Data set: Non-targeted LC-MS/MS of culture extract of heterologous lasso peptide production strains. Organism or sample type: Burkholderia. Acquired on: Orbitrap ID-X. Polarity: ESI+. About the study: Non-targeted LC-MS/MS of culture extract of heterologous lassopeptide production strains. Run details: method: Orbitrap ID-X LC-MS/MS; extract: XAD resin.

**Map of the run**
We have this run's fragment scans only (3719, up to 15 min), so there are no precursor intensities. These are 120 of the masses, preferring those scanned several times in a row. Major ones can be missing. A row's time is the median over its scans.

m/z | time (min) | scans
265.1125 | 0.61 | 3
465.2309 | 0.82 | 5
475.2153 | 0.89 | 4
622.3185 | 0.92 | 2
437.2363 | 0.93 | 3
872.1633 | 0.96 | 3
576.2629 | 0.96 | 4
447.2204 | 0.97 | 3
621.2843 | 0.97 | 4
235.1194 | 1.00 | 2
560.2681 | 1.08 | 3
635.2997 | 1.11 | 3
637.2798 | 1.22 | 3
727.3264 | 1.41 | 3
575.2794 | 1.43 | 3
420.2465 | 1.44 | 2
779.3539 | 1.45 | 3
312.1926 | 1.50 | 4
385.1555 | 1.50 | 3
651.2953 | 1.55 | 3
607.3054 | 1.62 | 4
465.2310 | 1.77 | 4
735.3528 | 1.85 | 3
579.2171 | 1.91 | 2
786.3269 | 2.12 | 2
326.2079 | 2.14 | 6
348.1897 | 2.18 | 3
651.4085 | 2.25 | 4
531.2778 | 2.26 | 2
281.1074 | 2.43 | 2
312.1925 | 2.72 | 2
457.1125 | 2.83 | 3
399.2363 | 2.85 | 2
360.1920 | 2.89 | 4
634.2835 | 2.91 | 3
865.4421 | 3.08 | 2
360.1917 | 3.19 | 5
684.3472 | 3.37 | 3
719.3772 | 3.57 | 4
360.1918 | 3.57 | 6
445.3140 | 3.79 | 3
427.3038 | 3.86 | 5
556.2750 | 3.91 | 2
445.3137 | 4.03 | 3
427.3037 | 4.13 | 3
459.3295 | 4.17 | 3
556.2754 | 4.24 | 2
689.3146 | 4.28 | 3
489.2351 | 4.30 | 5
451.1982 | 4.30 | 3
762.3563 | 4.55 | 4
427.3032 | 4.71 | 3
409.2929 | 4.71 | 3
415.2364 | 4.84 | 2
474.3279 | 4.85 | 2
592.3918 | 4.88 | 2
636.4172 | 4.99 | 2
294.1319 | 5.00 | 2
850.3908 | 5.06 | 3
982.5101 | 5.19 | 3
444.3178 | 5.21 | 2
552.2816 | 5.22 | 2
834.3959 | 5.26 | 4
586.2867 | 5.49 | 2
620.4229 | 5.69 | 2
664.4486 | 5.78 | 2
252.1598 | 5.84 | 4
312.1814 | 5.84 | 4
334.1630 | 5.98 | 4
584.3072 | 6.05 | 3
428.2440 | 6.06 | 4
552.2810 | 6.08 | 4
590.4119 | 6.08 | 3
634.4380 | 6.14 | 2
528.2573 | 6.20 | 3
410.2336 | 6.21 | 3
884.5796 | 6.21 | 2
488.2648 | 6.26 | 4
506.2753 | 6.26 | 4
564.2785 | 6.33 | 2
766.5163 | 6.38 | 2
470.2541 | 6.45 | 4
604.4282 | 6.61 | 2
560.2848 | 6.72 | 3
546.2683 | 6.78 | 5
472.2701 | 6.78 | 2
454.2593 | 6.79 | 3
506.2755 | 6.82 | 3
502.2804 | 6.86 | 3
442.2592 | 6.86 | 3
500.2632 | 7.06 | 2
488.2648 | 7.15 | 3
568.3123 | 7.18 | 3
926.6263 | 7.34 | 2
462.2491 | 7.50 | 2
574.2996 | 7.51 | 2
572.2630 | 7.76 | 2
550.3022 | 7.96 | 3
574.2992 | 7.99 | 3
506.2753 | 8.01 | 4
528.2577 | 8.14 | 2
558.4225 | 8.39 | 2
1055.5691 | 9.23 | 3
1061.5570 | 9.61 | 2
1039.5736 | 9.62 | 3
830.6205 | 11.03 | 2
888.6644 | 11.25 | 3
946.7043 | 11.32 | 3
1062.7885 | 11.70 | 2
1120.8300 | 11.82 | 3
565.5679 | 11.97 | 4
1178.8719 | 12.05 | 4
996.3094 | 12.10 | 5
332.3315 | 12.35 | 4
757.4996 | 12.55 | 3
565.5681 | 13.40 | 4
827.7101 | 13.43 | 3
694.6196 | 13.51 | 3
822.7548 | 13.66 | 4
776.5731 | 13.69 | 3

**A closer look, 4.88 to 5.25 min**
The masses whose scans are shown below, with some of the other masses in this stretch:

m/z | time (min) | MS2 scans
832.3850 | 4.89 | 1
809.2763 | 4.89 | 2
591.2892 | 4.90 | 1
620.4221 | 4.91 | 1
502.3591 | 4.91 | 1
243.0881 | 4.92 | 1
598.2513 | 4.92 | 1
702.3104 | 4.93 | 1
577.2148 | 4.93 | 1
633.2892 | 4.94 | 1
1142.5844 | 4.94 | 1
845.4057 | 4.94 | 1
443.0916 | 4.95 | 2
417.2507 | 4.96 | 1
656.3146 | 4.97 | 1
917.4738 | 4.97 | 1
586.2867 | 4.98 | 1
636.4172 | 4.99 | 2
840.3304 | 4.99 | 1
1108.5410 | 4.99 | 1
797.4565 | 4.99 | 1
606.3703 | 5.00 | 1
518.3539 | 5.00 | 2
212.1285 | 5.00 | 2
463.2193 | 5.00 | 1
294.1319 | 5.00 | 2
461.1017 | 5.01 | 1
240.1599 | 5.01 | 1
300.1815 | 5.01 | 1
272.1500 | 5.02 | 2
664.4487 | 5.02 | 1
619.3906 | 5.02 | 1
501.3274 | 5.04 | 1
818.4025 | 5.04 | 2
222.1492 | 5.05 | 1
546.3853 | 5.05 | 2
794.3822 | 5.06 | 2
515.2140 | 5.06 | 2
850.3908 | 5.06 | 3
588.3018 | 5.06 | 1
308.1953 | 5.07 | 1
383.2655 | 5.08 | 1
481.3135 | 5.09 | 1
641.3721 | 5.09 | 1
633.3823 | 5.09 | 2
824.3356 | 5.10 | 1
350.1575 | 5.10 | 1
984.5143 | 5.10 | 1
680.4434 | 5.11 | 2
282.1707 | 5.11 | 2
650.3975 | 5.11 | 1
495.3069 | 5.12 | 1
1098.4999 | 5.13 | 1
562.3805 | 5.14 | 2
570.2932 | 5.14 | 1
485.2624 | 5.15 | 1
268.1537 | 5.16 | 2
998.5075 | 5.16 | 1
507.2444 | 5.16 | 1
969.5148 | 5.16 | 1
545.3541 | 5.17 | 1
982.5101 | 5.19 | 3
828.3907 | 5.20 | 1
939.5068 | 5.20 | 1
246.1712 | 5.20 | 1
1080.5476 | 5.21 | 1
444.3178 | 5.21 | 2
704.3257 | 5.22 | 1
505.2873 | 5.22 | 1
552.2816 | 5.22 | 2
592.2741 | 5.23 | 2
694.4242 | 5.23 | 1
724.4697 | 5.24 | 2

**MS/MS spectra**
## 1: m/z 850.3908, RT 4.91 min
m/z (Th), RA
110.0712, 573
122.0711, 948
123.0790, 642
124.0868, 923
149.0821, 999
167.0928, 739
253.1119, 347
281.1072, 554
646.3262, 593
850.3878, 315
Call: Fragments with one fitting formula: 167.0928 C7H11N4O+, 149.0821 C7H9N4+, 124.0868 C6H10N3+, 122.0711 C6H8N3+, 110.0712 C5H8N3+. Commonly read as 110.0712 (histidine immonium), though other structures fit.

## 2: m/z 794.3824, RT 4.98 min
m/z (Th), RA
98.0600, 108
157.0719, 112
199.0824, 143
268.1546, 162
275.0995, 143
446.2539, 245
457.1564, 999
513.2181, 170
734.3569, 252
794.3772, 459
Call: Fragments with one fitting formula: 98.0600 C5H8NO+.

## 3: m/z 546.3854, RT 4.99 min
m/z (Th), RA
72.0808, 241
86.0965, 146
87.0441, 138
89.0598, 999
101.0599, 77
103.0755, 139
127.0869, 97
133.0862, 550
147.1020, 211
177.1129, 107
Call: Best ion formula, uncertain: C25H56NO11+. Likely class: Organooxygen compounds. This scan alone may not settle the call.
Assigned peaks:
  177.1129 = C8H17O4+
  147.1020 = C7H15O3+
  103.0755 = C5H11O2+
  101.0599 = C5H9O2+
  89.0598 = C4H9O2+
  87.0441 = C4H7O2+

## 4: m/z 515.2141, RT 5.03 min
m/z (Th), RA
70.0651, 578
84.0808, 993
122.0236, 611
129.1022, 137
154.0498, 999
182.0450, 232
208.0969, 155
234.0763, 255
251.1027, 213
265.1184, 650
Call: Formula candidates: C25H31N4O8+, score 0.09. Fragments with one fitting formula: 154.0498 C7H8NO3+, 129.1022 C6H13N2O+, 84.0808 C5H10N+, 70.0651 C4H8N+. Commonly read as 84.0808 (lysine or pipecolate immonium), 70.0651 (proline immonium), though other structures fit.

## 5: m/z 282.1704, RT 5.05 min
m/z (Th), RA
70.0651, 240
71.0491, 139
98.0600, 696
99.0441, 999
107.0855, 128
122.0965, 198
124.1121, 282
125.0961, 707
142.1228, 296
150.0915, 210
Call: The ion is C15H24NO4+.
Assigned peaks:
  150.0915 = C9H12NO+
  142.1228 = C8H16NO+
  125.0961 = C8H13O+
  124.1121 = C8H14N+
  122.0965 = C8H12N+
  107.0855 = C8H11+
  99.0441 = C5H7O2+
  98.0600 = C5H8NO+
  71.0491 = C4H7O+
  70.0651 = C4H8N+

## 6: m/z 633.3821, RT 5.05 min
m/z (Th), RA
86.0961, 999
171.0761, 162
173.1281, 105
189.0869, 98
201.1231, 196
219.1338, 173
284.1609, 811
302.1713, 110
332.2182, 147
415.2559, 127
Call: C28H53N6O10+; most likely C28H52N6O10 as [M+H]+. No structure assigned.
Assigned peaks:
  415.2559 = C19H35N4O6+
  332.2182 = C15H30N3O5+
  302.1713 = C13H24N3O5+
  284.1609 = C13H22N3O4+
  219.1338 = C9H19N2O4+
  201.1231 = C9H17N2O3+
  189.0869 = C7H13N2O4+
  173.1281 = C8H17N2O2+
  171.0761 = C7H11N2O3+
  86.0961 = C5H12N+

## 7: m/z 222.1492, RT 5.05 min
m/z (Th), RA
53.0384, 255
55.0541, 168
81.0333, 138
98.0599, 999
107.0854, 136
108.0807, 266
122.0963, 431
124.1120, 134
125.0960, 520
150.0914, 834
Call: The ion is C13H20NO2+.
Assigned peaks:
  150.0914 = C9H12NO+
  125.0960 = C8H13O+
  124.1120 = C8H14N+
  122.0963 = C8H12N+
  108.0807 = C7H10N+
  107.0854 = C8H11+
  98.0599 = C5H8NO+
  81.0333 = C5H5O+
  55.0541 = C4H7+
  53.0384 = C4H5+

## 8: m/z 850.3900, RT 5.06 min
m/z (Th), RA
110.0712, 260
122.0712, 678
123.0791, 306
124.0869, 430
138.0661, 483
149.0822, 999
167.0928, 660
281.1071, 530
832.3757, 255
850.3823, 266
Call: Mass differences fit H2O to 832.3757. Fragments with one fitting formula: 167.0928 C7H11N4O+, 149.0822 C7H9N4+, 138.0661 C6H8N3O+, 124.0869 C6H10N3+, 122.0712 C6H8N3+, 110.0712 C5H8N3+. Commonly read as 110.0712 (histidine immonium), though other structures fit.

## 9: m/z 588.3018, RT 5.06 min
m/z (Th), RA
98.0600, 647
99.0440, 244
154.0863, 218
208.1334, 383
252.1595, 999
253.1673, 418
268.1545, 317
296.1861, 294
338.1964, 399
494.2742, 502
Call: Best ion formula, uncertain: C28H46NO12+.
Assigned peaks:
  494.2742 = C26H40NO8+
  338.1964 = C18H28NO5+
  296.1861 = C16H26NO4+
  268.1545 = C14H22NO4+
  253.1673 = C14H23NO3+•
  252.1595 = C14H22NO3+
  208.1334 = C12H18NO2+
  154.0863 = C8H12NO2+
  99.0440 = C5H7O2+
  98.0600 = C5H8NO+

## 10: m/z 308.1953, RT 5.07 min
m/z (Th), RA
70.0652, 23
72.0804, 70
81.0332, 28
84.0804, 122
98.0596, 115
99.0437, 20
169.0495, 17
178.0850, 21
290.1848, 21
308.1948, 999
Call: Formula candidates: C14H27N3NaO3+, score 0.10. Mass differences fit H2O to 290.1848. Fragments with one fitting formula: 84.0804 C5H10N+, 72.0804 C4H10N+, 70.0652 C4H8N+. Commonly read as 84.0804 (lysine or pipecolate immonium), 70.0652 (proline immonium), though other structures fit.

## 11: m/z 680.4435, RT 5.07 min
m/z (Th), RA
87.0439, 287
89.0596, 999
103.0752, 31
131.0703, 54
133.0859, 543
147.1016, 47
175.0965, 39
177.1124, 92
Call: [M+NH4]+ of C30H62O15; a weak lead is OCCOCCOCCOCCOCCOCCOCCCCOCCOCCOCCOCCOCCOCCOCCO or something close to it. Likely class: Organooxygen compounds.
Assigned peaks:
  177.1124 = C8H17O4+
  147.1016 = C7H15O3+
  131.0703 = C6H11O3+
  89.0596 = C4H9O2+
  87.0439 = C4H7O2+

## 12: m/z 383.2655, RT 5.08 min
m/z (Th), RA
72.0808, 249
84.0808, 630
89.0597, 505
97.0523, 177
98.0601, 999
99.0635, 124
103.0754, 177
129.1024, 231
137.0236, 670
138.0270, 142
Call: Fragments with one fitting formula: 129.1024 C6H13N2O+, 103.0754 C5H11O2+, 98.0601 C5H8NO+, 89.0597 C4H9O2+, 84.0808 C5H10N+, 72.0808 C4H10N+. Commonly read as 89.0597 (polyethylene glycol unit), 84.0808 (lysine or pipecolate immonium), though other structures fit.

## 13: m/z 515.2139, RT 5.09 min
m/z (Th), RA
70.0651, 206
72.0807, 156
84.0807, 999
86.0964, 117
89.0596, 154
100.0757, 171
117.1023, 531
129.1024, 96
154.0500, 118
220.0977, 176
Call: Fragments with one fitting formula: 154.0500 C7H8NO3+, 129.1024 C6H13N2O+, 117.1023 C5H13N2O+, 100.0757 C5H10NO+, 89.0596 C4H9O2+, 86.0964 C5H12N+, 84.0807 C5H10N+, 72.0807 C4H10N+, 70.0651 C4H8N+. Commonly read as 89.0596 (polyethylene glycol unit), 84.0807 (lysine or pipecolate immonium), 70.0651 (proline immonium), though other structures fit.

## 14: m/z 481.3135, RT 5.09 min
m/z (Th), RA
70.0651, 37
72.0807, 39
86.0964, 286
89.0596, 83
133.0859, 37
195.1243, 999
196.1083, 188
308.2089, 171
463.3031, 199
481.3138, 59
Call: Best ion formula, uncertain: C23H41N6O5+. This ion alone may not settle the call.
Assigned peaks:
  481.3138 = C23H41N6O5+ (precursor)
  463.3031 = C23H39N6O4+
  308.2089 = C15H26N5O2+
  196.1083 = C9H14N3O2+
  195.1243 = C9H15N4O+
  86.0964 = C5H12N+

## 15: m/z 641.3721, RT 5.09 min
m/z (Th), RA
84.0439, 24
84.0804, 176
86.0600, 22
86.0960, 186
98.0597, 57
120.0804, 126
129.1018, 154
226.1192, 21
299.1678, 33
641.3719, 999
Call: Fragments with one fitting formula: 120.0804 C8H10N+, 86.0960 C5H12N+, 86.0600 C4H8NO+, 84.0804 C5H10N+, 84.0439 C4H6NO+. Commonly read as 120.0804 (phenylalanine immonium), 86.0960 (leucine or isoleucine immonium), 84.0804 (lysine or pipecolate immonium), though other structures fit.

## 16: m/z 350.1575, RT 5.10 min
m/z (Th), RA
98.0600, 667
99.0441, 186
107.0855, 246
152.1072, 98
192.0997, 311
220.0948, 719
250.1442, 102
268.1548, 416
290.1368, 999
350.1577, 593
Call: Best ion formula, uncertain: C16H25NNaO6+.
Ranked candidates for C16H25NO6 [M+Na]+:
  CC(=O)OC(C)C=CC(=O)NC1CC(C)C(CC(=O)O)OC1C (in silico): 8%
  CC(=O)OCC=C(C)C(=O)NC1OC(CC(=O)O)C(C)CC1C (in silico): 3%
  something else: 89%
Assigned peaks:
  350.1577 = C16H25NNaO6+ (precursor)
  290.1368 = C14H21NNaO4+
  268.1548 = C14H22NO4+
  250.1442 = C14H20NO3+
  220.0948 = C10H15NNaO3+
  192.0997 = C9H15NNaO2+
  152.1072 = C9H14NO+
  107.0855 = C8H11+
  99.0441 = C5H7O2+
  98.0600 = C5H8NO+

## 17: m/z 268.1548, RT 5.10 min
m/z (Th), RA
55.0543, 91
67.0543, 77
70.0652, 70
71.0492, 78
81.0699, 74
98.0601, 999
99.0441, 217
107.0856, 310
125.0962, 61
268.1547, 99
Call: The ion is C14H22NO4+.
Assigned peaks:
  268.1547 = C14H22NO4+ (precursor)
  125.0962 = C8H13O+
  107.0856 = C8H11+
  99.0441 = C5H7O2+
  98.0601 = C5H8NO+
  81.0699 = C6H9+
  71.0492 = C4H7O+
  70.0652 = C4H8N+
  67.0543 = C5H7+
  55.0543 = C4H7+

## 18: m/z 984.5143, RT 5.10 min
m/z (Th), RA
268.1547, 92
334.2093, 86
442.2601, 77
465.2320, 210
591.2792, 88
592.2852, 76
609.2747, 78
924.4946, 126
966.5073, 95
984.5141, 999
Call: Mass differences fit C2H4O2 to 924.4946.

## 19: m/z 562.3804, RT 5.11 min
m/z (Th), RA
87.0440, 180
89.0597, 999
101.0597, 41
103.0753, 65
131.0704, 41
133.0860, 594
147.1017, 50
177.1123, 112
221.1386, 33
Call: C25H56NO12+; most likely C25H52O12 as [M+NH4]+. No structure assigned.
Ranked candidates for C25H52O12 [M+NH4]+:
  CC(C)OCCOCCOCCOCCOCCOCCOCCOCCOCCOCCOCCO: 6%
  CCOCCOCCOCCOCCOCCOCCOCCOCCOCCOCCOCCOC: 5%
  CC(COCCOCCOCCOCCOCCO)OCC(C)OCC(C)OCCOCCOCCO (in silico): 4%
  something else: 85%
Assigned peaks:
  177.1123 = C8H17O4+
  147.1017 = C7H15O3+
  131.0704 = C6H11O3+
  103.0753 = C5H11O2+
  101.0597 = C5H9O2+
  89.0597 = C4H9O2+
  87.0440 = C4H7O2+

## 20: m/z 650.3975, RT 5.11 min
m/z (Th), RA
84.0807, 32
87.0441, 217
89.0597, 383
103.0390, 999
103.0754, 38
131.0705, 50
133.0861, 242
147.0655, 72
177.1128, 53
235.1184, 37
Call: C28H60NO15+; most likely C28H56O15 as [M+NH4]+. No structure assigned.
Ranked candidates for C28H56O15 [M+NH4]+:
  CCOC(=O)COCCOCCOCCOCCOCCOCCOCCOCCOCCOCCOCCOCCO (in silico): 6%
  COC(=O)CCOCCOCCOCCOCCOCCOCCOCCOCCOCCOCCOCCOCCO: 4%
  something else: 90%
Assigned peaks:
  177.1128 = C8H17O4+
  147.0655 = C6H11O4+
  131.0705 = C6H11O3+
  103.0390 = C4H7O3+
  89.0597 = C4H9O2+
  87.0441 = C4H7O2+

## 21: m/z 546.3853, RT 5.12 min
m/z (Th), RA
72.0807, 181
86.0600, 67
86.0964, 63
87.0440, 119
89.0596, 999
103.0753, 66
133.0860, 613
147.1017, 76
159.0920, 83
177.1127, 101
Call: C25H56NO11+; most likely C25H52O11 as [M+NH4]+. No structure assigned.
Ranked candidates for C25H52O11 [M+NH4]+:
  CC(CO)OCC(C)OCC(C)OCC(C)OCC(C)OCCOCCOCCOCCOCCO (in silico): 11%
  CC(O)COC(C)COC(C)COC(C)COC(C)COCCOCCOCCOCCOCCO (in silico): 5%
  something else: 84%
Assigned peaks:
  177.1127 = C8H17O4+
  147.1017 = C7H15O3+
  103.0753 = C5H11O2+
  89.0596 = C4H9O2+
  87.0440 = C4H7O2+

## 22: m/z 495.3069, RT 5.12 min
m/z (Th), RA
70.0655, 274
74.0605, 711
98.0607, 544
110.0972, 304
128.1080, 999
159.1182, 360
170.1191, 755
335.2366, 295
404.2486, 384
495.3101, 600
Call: Fragments with one fitting formula: 110.0972 C7H12N+, 98.0607 C5H8NO+, 74.0605 C3H8NO+, 70.0655 C4H8N+. Commonly read as 70.0655 (proline immonium), though other structures fit.

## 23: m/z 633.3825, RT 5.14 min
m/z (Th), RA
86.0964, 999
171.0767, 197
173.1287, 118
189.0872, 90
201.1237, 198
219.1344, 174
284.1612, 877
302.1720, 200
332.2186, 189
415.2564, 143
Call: C28H53N6O10+; most likely C28H52N6O10 as [M+H]+. No structure assigned.
Assigned peaks:
  415.2564 = C19H35N4O6+
  332.2186 = C15H30N3O5+
  302.1720 = C13H24N3O5+
  284.1612 = C13H22N3O4+
  201.1237 = C9H17N2O3+
  189.0872 = C7H13N2O4+
  173.1287 = C8H17N2O2+
  171.0767 = C7H11N2O3+
  86.0964 = C5H12N+

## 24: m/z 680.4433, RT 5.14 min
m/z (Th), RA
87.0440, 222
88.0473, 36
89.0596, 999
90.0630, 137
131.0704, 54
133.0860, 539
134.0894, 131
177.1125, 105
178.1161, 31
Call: [M+NH4]+ of C30H62O15; a weak lead is OCCOCCOCCOCCOCCOCCOCCCCOCCOCCOCCOCCOCCOCCOCCO or something close to it. Likely class: Organooxygen compounds.
Assigned peaks:
  177.1125 = C8H17O4+
  131.0704 = C6H11O3+
  89.0596 = C4H9O2+
  87.0440 = C4H7O2+

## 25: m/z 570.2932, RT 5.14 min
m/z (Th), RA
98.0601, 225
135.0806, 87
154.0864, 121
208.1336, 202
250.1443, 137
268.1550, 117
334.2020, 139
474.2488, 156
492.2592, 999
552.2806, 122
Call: C28H44NO11+; most likely C28H43NO11 as [M+H]+. No structure assigned.
Assigned peaks:
  552.2806 = C28H42NO10+
  492.2592 = C26H38NO8+
  474.2488 = C26H36NO7+
  334.2020 = C19H28NO4+
  268.1550 = C14H22NO4+
  250.1443 = C14H20NO3+
  208.1336 = C12H18NO2+
  154.0864 = C8H12NO2+
  135.0806 = C9H11O+
  98.0601 = C5H8NO+

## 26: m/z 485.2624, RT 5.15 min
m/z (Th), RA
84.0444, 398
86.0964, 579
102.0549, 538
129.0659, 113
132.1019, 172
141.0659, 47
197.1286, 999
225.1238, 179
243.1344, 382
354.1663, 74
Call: C22H37N4O8+; most likely C22H36N4O8 as [M+H]+. No structure assigned. Likely class: Polypeptides.
Assigned peaks:
  354.1663 = C16H24N3O6+
  243.1344 = C11H19N2O4+
  225.1238 = C11H17N2O3+
  197.1286 = C10H17N2O2+
  141.0659 = C6H9N2O2+
  132.1019 = C6H14NO2+
  129.0659 = C5H9N2O2+
  102.0549 = C4H8NO2+
  86.0964 = C5H12N+
  84.0444 = C4H6NO+

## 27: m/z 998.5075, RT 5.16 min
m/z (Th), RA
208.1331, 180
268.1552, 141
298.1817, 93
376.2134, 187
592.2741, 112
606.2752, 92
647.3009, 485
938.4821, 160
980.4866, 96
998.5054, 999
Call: Mass differences fit C2H4O2 to 938.4821.

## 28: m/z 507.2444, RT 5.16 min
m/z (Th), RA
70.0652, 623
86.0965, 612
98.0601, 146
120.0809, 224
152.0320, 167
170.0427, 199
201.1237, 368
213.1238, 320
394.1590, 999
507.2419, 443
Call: Comes out with scan 26, and the two masses fit one molecule, C22H36N4O8, as [M+H]+ there and [M+Na]+ here. The ion is then C22H36N4NaO8+.
Assigned peaks:
  507.2419 = C22H36N4NaO8+ (precursor)
  394.1590 = C16H25N3NaO7+
  213.1238 = C10H17N2O3+
  201.1237 = C9H17N2O3+
  170.0427 = C5H9NNaO4+
  152.0320 = C5H7NNaO3+
  120.0809 = C8H10N+
  98.0601 = C5H8NO+
  86.0965 = C5H12N+
  70.0652 = C4H8N+

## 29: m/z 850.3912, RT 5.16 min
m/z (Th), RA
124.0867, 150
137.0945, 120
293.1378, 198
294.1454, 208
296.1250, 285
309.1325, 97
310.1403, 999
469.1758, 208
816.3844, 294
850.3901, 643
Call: Fragments with one fitting formula: 124.0867 C6H10N3+.

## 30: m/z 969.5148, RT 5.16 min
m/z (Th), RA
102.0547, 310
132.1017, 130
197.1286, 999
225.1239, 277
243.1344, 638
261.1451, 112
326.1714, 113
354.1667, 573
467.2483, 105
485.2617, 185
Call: Elutes with scan 26, and together they fit one molecule, C22H36N4O8, as [M+H]+ there and [2M+H]+ here. The ion is then C44H73N8O16+.
Ranked candidates for C44H72N8O16 [M+H]+:
  CC(C)CC1NC(=O)C(CCC(=O)O)NC(=O)C(CC(C)C)NC(=O)C(CCC(=O)O)NC(=O)C(CC(C)C)NC(=O)C(CCC(=O)O)NC(=O)C(CC(C)C)NC(=O)C(CCC(=O)O)NC1=O: 17%
  something else: 83%
Assigned peaks:
  225.1239 = C11H17N2O3+
  197.1286 = C10H17N2O2+
  132.1017 = C6H14NO2+
  102.0547 = C4H8NO2+

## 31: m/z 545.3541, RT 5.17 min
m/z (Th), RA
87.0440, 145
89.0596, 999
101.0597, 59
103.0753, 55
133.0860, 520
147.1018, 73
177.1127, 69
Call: Appears at about the same time as scan 19, and together they fit one molecule, C25H52O12, as [M+NH4]+ there and [M+H]+ here. The ion is then C25H53O12+.
Assigned peaks:
  177.1127 = C8H17O4+
  147.1018 = C7H15O3+
  103.0753 = C5H11O2+
  101.0597 = C5H9O2+
  89.0596 = C4H9O2+
  87.0440 = C4H7O2+

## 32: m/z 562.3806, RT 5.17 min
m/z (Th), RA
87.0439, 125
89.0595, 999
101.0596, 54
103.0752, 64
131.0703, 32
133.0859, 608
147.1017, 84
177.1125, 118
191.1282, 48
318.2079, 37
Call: C25H56NO12+; most likely C25H52O12 as [M+NH4]+. No structure assigned. Likely class: Organooxygen compounds.
Ranked candidates for C25H52O12 [M+NH4]+:
  CC(C)OCCOCCOCCOCCOCCOCCOCCOCCOCCOCCOCCO: 6%
  CCOCCOCCOCCOCCOCCOCCOCCOCCOCCOCCOCCOC: 5%
  CC(COCCOCCOCCOCCOCCO)OCC(C)OCC(C)OCCOCCOCCO (in silico): 4%
  something else: 85%
Assigned peaks:
  191.1282 = C9H19O4+
  177.1125 = C8H17O4+
  147.1017 = C7H15O3+
  103.0752 = C5H11O2+
  101.0596 = C5H9O2+
  89.0595 = C4H9O2+
  87.0439 = C4H7O2+

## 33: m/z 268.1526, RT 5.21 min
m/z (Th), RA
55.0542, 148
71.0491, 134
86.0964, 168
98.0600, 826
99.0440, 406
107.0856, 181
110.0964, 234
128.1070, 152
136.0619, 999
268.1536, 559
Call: C12H23NNaO4+; most likely C12H23NO4 as [M+Na]+. No structure assigned. This ion alone may not settle the call.
Assigned peaks:
  268.1536 = C12H23NNaO4+ (precursor)
  128.1070 = C7H14NO+
  110.0964 = C7H12N+
  107.0856 = C8H11+
  99.0440 = C5H7O2+
  98.0600 = C5H8NO+
  86.0964 = C5H12N+
  71.0491 = C4H7O+
  55.0542 = C4H7+

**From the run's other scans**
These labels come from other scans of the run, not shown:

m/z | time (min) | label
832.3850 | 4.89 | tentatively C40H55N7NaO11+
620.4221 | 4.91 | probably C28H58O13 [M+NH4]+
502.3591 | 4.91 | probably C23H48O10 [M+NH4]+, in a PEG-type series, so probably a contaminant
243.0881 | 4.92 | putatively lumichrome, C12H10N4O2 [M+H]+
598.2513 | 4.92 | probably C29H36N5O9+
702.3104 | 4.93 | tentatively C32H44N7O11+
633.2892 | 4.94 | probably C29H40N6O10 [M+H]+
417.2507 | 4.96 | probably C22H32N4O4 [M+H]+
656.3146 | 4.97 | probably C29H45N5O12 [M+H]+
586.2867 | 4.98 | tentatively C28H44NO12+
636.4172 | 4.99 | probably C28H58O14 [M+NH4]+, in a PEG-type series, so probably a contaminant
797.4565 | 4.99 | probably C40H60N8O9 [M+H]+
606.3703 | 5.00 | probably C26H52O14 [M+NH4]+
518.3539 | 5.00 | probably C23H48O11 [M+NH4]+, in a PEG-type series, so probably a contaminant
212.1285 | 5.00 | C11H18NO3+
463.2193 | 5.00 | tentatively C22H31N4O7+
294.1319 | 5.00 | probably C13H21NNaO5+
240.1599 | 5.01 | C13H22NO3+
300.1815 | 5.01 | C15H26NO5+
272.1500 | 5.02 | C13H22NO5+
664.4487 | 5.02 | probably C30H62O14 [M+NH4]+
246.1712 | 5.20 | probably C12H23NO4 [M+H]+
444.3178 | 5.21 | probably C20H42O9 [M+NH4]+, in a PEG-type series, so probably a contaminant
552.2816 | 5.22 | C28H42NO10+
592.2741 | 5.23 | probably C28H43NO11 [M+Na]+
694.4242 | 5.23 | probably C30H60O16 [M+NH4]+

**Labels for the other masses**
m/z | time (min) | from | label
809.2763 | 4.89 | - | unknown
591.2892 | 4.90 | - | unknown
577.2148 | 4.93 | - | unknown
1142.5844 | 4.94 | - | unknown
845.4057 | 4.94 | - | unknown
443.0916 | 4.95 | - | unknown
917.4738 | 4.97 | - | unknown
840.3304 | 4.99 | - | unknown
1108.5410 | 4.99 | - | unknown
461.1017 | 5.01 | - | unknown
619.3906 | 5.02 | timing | probably [M+H]+ of the molecule that gives 636.4172 (C28H58O14), in a PEG-type series, so probably a contaminant
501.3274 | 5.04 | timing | probably [M+H]+ of the molecule that gives 518.3539 (C23H48O11), in a PEG-type series, so probably a contaminant
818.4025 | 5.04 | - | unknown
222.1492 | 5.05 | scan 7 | C13H20NO2+
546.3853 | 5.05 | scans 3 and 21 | probably C25H52O11 [M+NH4]+, in a PEG-type series, so probably a contaminant
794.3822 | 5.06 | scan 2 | unknown
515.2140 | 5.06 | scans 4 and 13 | unknown
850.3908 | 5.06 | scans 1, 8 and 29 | unknown
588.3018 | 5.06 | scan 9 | tentatively C28H46NO12+
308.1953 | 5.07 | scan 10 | unknown
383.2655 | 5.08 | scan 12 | unknown
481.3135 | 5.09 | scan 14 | tentatively C23H41N6O5+
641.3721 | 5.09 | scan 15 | unknown
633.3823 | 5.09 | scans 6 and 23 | probably C28H52N6O10 [M+H]+
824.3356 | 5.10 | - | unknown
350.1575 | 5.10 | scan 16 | tentatively C16H25NNaO6+
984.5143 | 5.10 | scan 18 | unknown
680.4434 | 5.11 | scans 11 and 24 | tentatively OCCOCCOCCOCCOCCOCCOCCCCOCCOCCOCCOCCOCCOCCOCCO or an isomer, C30H62O15 [M+NH4]+, usually a lab contaminant
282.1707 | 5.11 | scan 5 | C15H24NO4+
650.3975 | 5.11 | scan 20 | probably C28H56O15 [M+NH4]+
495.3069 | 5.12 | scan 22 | unknown
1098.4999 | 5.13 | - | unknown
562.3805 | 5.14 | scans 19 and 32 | probably C25H52O12 [M+NH4]+, in a PEG-type series, so probably a contaminant
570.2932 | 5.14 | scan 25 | probably C28H43NO11 [M+H]+
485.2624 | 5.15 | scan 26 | probably C22H36N4O8 [M+H]+
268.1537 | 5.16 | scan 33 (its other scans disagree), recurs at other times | probably C12H23NO4 [M+Na]+ (perhaps background, or a peak's tail)
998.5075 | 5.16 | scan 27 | unknown
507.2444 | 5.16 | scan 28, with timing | probably [M+Na]+ of the molecule that gives 485.2624 (C22H36N4O8)
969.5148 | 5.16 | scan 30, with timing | probably [2M+H]+ of the molecule that gives 485.2624 (C22H36N4O8)
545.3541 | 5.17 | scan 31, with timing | probably [M+H]+ of the molecule that gives 562.3805 (C25H52O12), in a PEG-type series, so probably a contaminant
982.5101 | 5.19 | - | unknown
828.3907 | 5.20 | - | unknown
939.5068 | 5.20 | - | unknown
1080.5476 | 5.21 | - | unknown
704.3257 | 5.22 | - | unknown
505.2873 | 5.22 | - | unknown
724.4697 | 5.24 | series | likely a PEG-type polymer or detergent, one of a series 44.026 Da apart in neutral mass

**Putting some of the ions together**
- At 4.99 min, 2 masses probably come from one molecule, C28H58O14, in a PEG-type series, so probably a contaminant: 636.4172 [M+NH4]+ and 619.3906 [M+H]+.
- At 5.00 min, 2 masses probably come from one molecule, C23H48O11, in a PEG-type series, so probably a contaminant: 518.3539 [M+NH4]+ and 501.3274 [M+H]+.
- At 5.14 min, 2 masses probably come from one molecule, C25H52O12, in a PEG-type series, so probably a contaminant: 562.3805 [M+NH4]+ and 545.3541 [M+H]+.
- At 5.15 min, 3 masses probably come from one molecule, C22H36N4O8: 485.2624 [M+H]+, 507.2444 [M+Na]+ and 969.5148 [2M+H]+.